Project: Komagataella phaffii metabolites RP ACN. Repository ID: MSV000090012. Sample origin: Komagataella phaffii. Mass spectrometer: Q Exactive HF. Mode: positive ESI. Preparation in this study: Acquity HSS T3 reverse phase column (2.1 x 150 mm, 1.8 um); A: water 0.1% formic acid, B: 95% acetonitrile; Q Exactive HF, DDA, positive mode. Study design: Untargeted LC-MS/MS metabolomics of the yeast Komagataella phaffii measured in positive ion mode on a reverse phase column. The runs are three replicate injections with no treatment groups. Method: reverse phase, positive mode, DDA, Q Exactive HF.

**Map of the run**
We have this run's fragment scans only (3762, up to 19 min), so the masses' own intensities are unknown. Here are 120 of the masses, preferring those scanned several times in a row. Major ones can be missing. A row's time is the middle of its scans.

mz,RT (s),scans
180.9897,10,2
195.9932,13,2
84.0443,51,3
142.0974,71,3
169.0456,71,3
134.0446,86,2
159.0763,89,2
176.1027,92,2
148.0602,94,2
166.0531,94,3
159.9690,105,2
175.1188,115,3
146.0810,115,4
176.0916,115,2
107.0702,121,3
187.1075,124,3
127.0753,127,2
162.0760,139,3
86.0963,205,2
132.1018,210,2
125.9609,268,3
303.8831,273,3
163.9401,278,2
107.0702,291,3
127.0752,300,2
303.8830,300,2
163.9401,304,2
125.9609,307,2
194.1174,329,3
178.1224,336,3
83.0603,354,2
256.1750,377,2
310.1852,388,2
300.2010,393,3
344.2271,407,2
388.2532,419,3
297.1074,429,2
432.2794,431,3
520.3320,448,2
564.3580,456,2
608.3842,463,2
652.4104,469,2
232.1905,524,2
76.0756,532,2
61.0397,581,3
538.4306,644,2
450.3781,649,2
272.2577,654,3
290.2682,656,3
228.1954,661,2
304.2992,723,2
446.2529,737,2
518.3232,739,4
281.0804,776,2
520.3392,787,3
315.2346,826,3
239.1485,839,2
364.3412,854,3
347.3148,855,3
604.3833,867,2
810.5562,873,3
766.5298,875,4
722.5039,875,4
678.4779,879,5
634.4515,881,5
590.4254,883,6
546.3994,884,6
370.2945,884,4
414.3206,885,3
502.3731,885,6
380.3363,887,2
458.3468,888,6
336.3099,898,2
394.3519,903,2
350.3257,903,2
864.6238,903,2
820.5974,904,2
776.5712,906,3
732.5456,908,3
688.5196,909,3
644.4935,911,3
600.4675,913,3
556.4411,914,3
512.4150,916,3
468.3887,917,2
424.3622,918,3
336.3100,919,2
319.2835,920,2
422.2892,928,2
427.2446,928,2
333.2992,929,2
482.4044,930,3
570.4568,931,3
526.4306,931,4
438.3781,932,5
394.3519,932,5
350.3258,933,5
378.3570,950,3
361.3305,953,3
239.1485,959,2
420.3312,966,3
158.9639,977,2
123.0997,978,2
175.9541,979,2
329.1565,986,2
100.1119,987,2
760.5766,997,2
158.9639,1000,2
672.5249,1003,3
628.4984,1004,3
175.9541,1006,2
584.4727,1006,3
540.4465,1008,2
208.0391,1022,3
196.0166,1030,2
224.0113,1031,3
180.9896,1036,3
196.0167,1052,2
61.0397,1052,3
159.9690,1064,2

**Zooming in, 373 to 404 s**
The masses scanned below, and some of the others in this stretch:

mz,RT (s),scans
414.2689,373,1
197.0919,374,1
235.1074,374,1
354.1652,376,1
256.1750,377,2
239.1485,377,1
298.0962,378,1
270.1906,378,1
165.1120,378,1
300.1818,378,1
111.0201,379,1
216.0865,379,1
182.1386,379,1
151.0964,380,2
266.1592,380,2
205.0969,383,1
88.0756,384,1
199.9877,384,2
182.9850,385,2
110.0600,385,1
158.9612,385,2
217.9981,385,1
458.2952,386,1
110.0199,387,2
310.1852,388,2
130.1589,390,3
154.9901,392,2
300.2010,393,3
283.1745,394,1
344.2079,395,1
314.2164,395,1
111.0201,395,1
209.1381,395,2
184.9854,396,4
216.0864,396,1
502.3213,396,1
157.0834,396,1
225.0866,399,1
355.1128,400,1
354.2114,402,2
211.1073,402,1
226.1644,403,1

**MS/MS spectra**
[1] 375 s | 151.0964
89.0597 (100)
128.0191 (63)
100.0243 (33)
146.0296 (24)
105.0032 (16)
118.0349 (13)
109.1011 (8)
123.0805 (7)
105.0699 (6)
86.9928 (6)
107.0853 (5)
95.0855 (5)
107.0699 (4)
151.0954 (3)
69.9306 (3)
Tentatively Triethylene glycol, OCCOCCOCCO or a related isomer (C6H14O4, [M+H]+).

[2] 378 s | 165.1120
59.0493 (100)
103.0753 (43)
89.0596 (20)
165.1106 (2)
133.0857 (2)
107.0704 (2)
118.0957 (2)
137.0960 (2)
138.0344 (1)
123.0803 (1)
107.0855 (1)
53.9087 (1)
Ion formula C7H17O4+; adduct and structure open. Confidence 1.00.

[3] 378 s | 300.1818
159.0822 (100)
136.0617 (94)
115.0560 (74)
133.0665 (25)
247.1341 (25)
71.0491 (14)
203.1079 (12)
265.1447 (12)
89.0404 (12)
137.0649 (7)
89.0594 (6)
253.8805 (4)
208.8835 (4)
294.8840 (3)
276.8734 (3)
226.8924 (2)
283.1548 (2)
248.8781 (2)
Losses from the precursor: H2O + NH3 to 265.1447. Small ions: 136.0617 C5H6N5+, 89.0594 C4H9O2+, 71.0491 C4H7O+. Commonly read as 136.0617 (protonated adenine), though other structures fit.

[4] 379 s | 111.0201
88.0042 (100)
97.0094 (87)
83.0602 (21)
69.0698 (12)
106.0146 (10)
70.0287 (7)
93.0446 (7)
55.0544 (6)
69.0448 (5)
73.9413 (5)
No confident match or formula.

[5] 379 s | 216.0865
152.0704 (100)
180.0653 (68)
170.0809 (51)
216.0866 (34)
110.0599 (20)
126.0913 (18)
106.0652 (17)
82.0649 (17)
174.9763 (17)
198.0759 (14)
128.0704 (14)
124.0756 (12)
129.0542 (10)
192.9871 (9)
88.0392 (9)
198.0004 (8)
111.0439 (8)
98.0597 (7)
Likely formula C9H13NO5 ([M+H]+, ion C9H14NO5+). Confidence 0.90.

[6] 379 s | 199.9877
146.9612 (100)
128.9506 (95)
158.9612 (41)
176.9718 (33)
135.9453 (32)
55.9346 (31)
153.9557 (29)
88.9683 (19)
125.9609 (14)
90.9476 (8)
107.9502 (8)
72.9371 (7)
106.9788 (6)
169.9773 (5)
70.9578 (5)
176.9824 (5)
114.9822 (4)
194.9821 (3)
Likely inorganic or metal-containing ion. Confidence 0.80.

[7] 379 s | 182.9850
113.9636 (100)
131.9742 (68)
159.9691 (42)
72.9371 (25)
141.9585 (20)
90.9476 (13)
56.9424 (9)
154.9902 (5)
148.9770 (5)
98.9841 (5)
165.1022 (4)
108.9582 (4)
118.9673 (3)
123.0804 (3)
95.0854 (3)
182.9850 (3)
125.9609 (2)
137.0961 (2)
Likely inorganic or metal-containing ion. Confidence 0.80.

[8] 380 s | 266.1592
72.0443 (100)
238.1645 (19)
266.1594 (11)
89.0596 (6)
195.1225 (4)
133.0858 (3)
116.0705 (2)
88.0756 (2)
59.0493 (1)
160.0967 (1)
Ion formula C11H24NO6+; adduct and structure open. Confidence 1.00. Class: Carboxylic acids and derivatives.

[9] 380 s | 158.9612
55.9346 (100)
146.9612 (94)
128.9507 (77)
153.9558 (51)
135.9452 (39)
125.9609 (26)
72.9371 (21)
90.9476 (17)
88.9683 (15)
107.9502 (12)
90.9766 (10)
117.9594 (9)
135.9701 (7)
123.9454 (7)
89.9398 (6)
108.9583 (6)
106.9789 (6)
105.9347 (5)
Likely inorganic or metal-containing ion. Confidence 0.80.

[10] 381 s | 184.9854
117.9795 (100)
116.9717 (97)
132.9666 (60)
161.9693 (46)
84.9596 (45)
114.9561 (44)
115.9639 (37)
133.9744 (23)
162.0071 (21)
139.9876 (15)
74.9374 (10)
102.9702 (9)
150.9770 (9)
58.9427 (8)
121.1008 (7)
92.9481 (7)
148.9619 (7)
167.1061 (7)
Likely inorganic or metal-containing ion. Confidence 0.80.

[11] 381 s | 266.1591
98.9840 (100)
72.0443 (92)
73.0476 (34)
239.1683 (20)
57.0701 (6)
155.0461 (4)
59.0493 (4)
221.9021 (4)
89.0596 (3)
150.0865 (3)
Ion formula C11H24NO6+; adduct and structure open. This scan alone may not settle the call. Some main peaks are unassigned, so the spectrum may be mixed.

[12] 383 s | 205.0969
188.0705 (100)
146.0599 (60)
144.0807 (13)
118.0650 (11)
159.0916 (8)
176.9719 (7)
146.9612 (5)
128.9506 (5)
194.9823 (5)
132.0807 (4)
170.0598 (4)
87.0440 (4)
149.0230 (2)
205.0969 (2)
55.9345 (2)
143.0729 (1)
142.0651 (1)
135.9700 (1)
C11H12N2O2, seen as [M+H]+. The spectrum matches Tryptophan, NC(Cc1c[nH]c2ccccc12)C(=O)O (MSI level 2). The spectrum does not separate it from O=C(O)CNCc1c[nH]c2ccccc12.

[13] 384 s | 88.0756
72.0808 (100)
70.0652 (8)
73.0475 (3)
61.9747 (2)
Ion formula C4H10NO+; adduct and structure open.

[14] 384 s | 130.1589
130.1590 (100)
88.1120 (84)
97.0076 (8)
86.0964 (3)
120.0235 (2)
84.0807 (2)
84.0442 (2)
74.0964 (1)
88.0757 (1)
Losses from the precursor: C3H6 to 88.1120. Ion formula C8H20N+; adduct and structure open. Confidence 0.98. Class: Organonitrogen compounds. This scan alone may not settle the call.

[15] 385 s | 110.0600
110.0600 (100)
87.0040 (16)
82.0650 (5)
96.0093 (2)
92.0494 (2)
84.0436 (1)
Losses from the precursor: CO to 82.0650. Likely formula C6H7NO ([M+H]+, ion C6H8NO+).

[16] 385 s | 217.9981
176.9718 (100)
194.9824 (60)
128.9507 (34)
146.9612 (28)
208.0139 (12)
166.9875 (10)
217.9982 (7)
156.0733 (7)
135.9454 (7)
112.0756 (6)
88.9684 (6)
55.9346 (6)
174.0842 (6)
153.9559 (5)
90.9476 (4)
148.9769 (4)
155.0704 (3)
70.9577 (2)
Likely inorganic or metal-containing ion. Confidence 0.80.

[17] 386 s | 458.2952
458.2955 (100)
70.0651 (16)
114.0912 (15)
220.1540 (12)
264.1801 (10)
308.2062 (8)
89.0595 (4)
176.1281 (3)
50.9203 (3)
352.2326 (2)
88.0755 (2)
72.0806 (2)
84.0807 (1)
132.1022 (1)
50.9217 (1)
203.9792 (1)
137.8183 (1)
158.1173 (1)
Likely formula C20H43NO10 ([M+H]+, ion C20H44NO10+). Confidence 0.81.
Possible structures for C20H43NO10 [M+H]+ (probability):
- OCCOCCOCCOCCNCCOCCOCCOCCOCCOCCO, p=34%
- OCCOCCOCCOCCOCCNCCOCCOCCOCCOCCO, p=16%
- none of these, p=50%

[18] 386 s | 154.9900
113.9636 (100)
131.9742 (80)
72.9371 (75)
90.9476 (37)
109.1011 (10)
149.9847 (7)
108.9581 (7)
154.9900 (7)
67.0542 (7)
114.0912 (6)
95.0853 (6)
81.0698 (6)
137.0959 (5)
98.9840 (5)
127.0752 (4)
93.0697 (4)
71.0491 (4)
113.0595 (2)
Likely inorganic or metal-containing ion. Confidence 0.80.

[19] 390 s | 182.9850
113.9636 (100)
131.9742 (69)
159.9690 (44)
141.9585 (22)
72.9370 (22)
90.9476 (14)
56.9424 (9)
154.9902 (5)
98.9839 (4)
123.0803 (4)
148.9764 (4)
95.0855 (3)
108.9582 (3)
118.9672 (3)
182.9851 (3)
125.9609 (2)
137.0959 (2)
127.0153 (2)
Likely inorganic or metal-containing ion. Confidence 0.80.

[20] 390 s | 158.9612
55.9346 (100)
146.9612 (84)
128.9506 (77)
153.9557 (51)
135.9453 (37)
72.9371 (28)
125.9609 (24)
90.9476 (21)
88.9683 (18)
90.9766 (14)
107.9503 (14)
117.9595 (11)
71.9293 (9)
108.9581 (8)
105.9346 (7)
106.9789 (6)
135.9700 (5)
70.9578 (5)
Likely inorganic or metal-containing ion. Confidence 0.80.

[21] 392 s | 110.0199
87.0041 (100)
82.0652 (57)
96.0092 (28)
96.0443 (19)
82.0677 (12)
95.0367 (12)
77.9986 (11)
Unknown.

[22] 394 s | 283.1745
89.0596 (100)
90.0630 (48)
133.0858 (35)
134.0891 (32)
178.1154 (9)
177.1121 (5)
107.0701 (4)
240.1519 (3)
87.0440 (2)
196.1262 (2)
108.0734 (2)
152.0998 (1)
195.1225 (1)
Likely Hexaethylene glycol, OCCOCCOCCOCCOCCOCCO (C12H26O7, [M+H]+). Confidence 0.88.
Possible structures for C12H26O7 [M+H]+ (probability):
- Hexaethylene glycol, OCCOCCOCCOCCOCCOCCO, p=88%
- none of these, p=12%

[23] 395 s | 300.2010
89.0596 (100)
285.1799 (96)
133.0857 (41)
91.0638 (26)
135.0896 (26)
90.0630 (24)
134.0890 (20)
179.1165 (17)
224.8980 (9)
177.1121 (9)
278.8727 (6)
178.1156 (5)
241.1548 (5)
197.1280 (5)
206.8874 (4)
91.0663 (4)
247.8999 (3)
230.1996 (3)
Appears at about the same time as scan 22, and the two masses fit one molecule, C12H26O7, as [M+H]+ there and [M+NH4]+ here. So this ion is probably C12H30NO7+.

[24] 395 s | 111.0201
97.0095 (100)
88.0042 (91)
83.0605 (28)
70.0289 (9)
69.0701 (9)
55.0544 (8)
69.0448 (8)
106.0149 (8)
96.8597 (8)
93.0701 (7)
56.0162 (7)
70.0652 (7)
Ion formula probably C4H8KO+. This ion alone may not settle the call.

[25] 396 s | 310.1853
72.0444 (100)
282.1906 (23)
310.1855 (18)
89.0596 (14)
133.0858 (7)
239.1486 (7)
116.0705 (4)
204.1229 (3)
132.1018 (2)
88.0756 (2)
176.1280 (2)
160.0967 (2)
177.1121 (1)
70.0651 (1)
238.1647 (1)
Ion formula C13H28NO7+; adduct and structure open. Confidence 0.96.

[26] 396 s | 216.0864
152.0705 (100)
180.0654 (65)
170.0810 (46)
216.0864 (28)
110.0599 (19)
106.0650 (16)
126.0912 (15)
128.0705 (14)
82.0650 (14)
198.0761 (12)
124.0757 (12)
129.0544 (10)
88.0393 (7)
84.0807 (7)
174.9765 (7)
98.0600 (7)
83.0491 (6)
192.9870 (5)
Likely formula C9H13NO5 ([M+H]+, ion C9H14NO5+). Confidence 0.91. Class: Carboxylic acids and derivatives.

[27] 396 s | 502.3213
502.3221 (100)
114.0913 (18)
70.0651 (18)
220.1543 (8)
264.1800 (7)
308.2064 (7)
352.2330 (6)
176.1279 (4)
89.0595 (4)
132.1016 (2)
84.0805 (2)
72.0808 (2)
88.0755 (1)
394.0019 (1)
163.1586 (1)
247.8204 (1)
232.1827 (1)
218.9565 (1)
Likely formula C22H47NO11 ([M+H]+, ion C22H48NO11+). Confidence 0.95.
Possible structures for C22H47NO11 [M+H]+ (probability):
- OCCOCCOCCOCCOCCNCCOCCOCCOCCOCCOCCO, p=8%
- OCCOCCOCCOCCNCCOCCOCCOCCOCCOCCOCCO, p=6%
- OCCOCCOCCOCCOCCN(CCO)CCOCCOCCOCCOCCO (in silico), p=3%
- none of these, p=83%

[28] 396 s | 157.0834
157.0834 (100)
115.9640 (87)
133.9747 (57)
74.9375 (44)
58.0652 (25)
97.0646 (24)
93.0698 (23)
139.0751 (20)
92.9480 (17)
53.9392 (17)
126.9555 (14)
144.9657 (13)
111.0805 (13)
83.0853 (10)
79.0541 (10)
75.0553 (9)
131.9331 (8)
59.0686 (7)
No annotation.

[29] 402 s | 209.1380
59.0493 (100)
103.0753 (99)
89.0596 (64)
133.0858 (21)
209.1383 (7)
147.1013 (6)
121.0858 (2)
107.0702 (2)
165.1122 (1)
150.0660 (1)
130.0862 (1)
Ion formula C9H21O5+; adduct and structure open. Confidence 1.00. Class: Organooxygen compounds.

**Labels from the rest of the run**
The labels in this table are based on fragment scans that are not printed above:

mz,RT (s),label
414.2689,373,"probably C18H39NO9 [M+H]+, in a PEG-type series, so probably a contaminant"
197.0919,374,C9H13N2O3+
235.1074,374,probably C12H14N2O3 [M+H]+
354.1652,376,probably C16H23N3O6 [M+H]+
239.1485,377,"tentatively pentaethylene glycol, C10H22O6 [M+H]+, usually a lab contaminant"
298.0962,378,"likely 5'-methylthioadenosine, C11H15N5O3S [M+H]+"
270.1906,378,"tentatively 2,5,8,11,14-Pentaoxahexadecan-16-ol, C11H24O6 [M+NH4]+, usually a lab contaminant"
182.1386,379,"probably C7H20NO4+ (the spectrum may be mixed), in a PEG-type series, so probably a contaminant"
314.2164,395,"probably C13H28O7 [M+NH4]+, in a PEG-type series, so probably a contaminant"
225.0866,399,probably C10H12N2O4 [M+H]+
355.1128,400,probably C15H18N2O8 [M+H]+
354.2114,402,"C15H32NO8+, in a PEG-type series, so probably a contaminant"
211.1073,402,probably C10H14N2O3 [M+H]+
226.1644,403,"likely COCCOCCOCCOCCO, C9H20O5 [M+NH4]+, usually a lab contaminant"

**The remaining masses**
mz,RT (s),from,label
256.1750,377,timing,"probably [M+NH4]+ of the molecule that gives 239.1485 (tentatively pentaethylene glycol), usually a lab contaminant"
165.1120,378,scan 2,C7H17O4+
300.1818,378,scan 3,unassigned
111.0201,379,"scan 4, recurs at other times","unassigned (perhaps background, or a peak's tail)"
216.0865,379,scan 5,probably C9H13NO5 [M+H]+
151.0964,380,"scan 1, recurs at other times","tentatively Triethylene glycol or an isomer, C6H14O4 [M+H]+, usually a lab contaminant (perhaps background, or a peak's tail)"
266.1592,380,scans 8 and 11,"C11H24NO6+, in a PEG-type series, so probably a contaminant"
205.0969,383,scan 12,"putatively Tryptophan or an isomer, C11H12N2O2 [M+H]+"
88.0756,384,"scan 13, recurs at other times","probably C4H10NO+ (perhaps background, or a peak's tail)"
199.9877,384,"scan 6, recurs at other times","probably an inorganic or metal-containing ion (perhaps background, or a peak's tail)"
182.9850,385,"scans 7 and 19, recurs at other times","probably an inorganic or metal-containing ion (perhaps background, or a peak's tail)"
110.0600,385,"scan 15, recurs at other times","probably C6H7NO [M+H]+ (perhaps background, or a peak's tail)"
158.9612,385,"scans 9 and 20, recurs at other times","probably an inorganic or metal-containing ion (perhaps background, or a peak's tail)"
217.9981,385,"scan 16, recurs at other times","probably an inorganic or metal-containing ion (perhaps background, or a peak's tail)"
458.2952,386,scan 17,"probably C20H43NO10 [M+H]+, in a PEG-type series, so probably a contaminant"
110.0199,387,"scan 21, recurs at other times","unassigned (perhaps background, or a peak's tail)"
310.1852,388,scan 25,"C13H28NO7+, in a PEG-type series, so probably a contaminant"
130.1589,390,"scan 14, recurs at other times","probably C8H20N+ (perhaps background, or a peak's tail)"
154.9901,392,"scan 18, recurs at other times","probably an inorganic or metal-containing ion (perhaps background, or a peak's tail)"
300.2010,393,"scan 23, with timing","probably [M+NH4]+ of the molecule that gives 283.1745 (likely Hexaethylene glycol), usually a lab contaminant"
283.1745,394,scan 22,"likely Hexaethylene glycol, C12H26O7 [M+H]+, usually a lab contaminant"
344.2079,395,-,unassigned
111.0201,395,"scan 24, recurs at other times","tentatively C4H8KO+ (perhaps background, or a peak's tail)"
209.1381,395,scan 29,C9H21O5+
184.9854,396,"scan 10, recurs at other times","probably an inorganic or metal-containing ion (perhaps background, or a peak's tail)"
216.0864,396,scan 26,probably C9H13NO5 [M+H]+
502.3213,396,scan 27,"probably C22H47NO11 [M+H]+, in a PEG-type series, so probably a contaminant"
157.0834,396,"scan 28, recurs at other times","unassigned (perhaps background, or a peak's tail)"

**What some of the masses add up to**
- At 377 s, 2 masses probably come from one molecule, tentatively pentaethylene glycol (C10H22O6), usually a lab contaminant: 239.1485 [M+H]+ and 256.1750 [M+NH4]+.
- At 394 s, 2 masses probably come from one molecule, likely Hexaethylene glycol (C12H26O7), usually a lab contaminant: 283.1745 [M+H]+ and 300.2010 [M+NH4]+.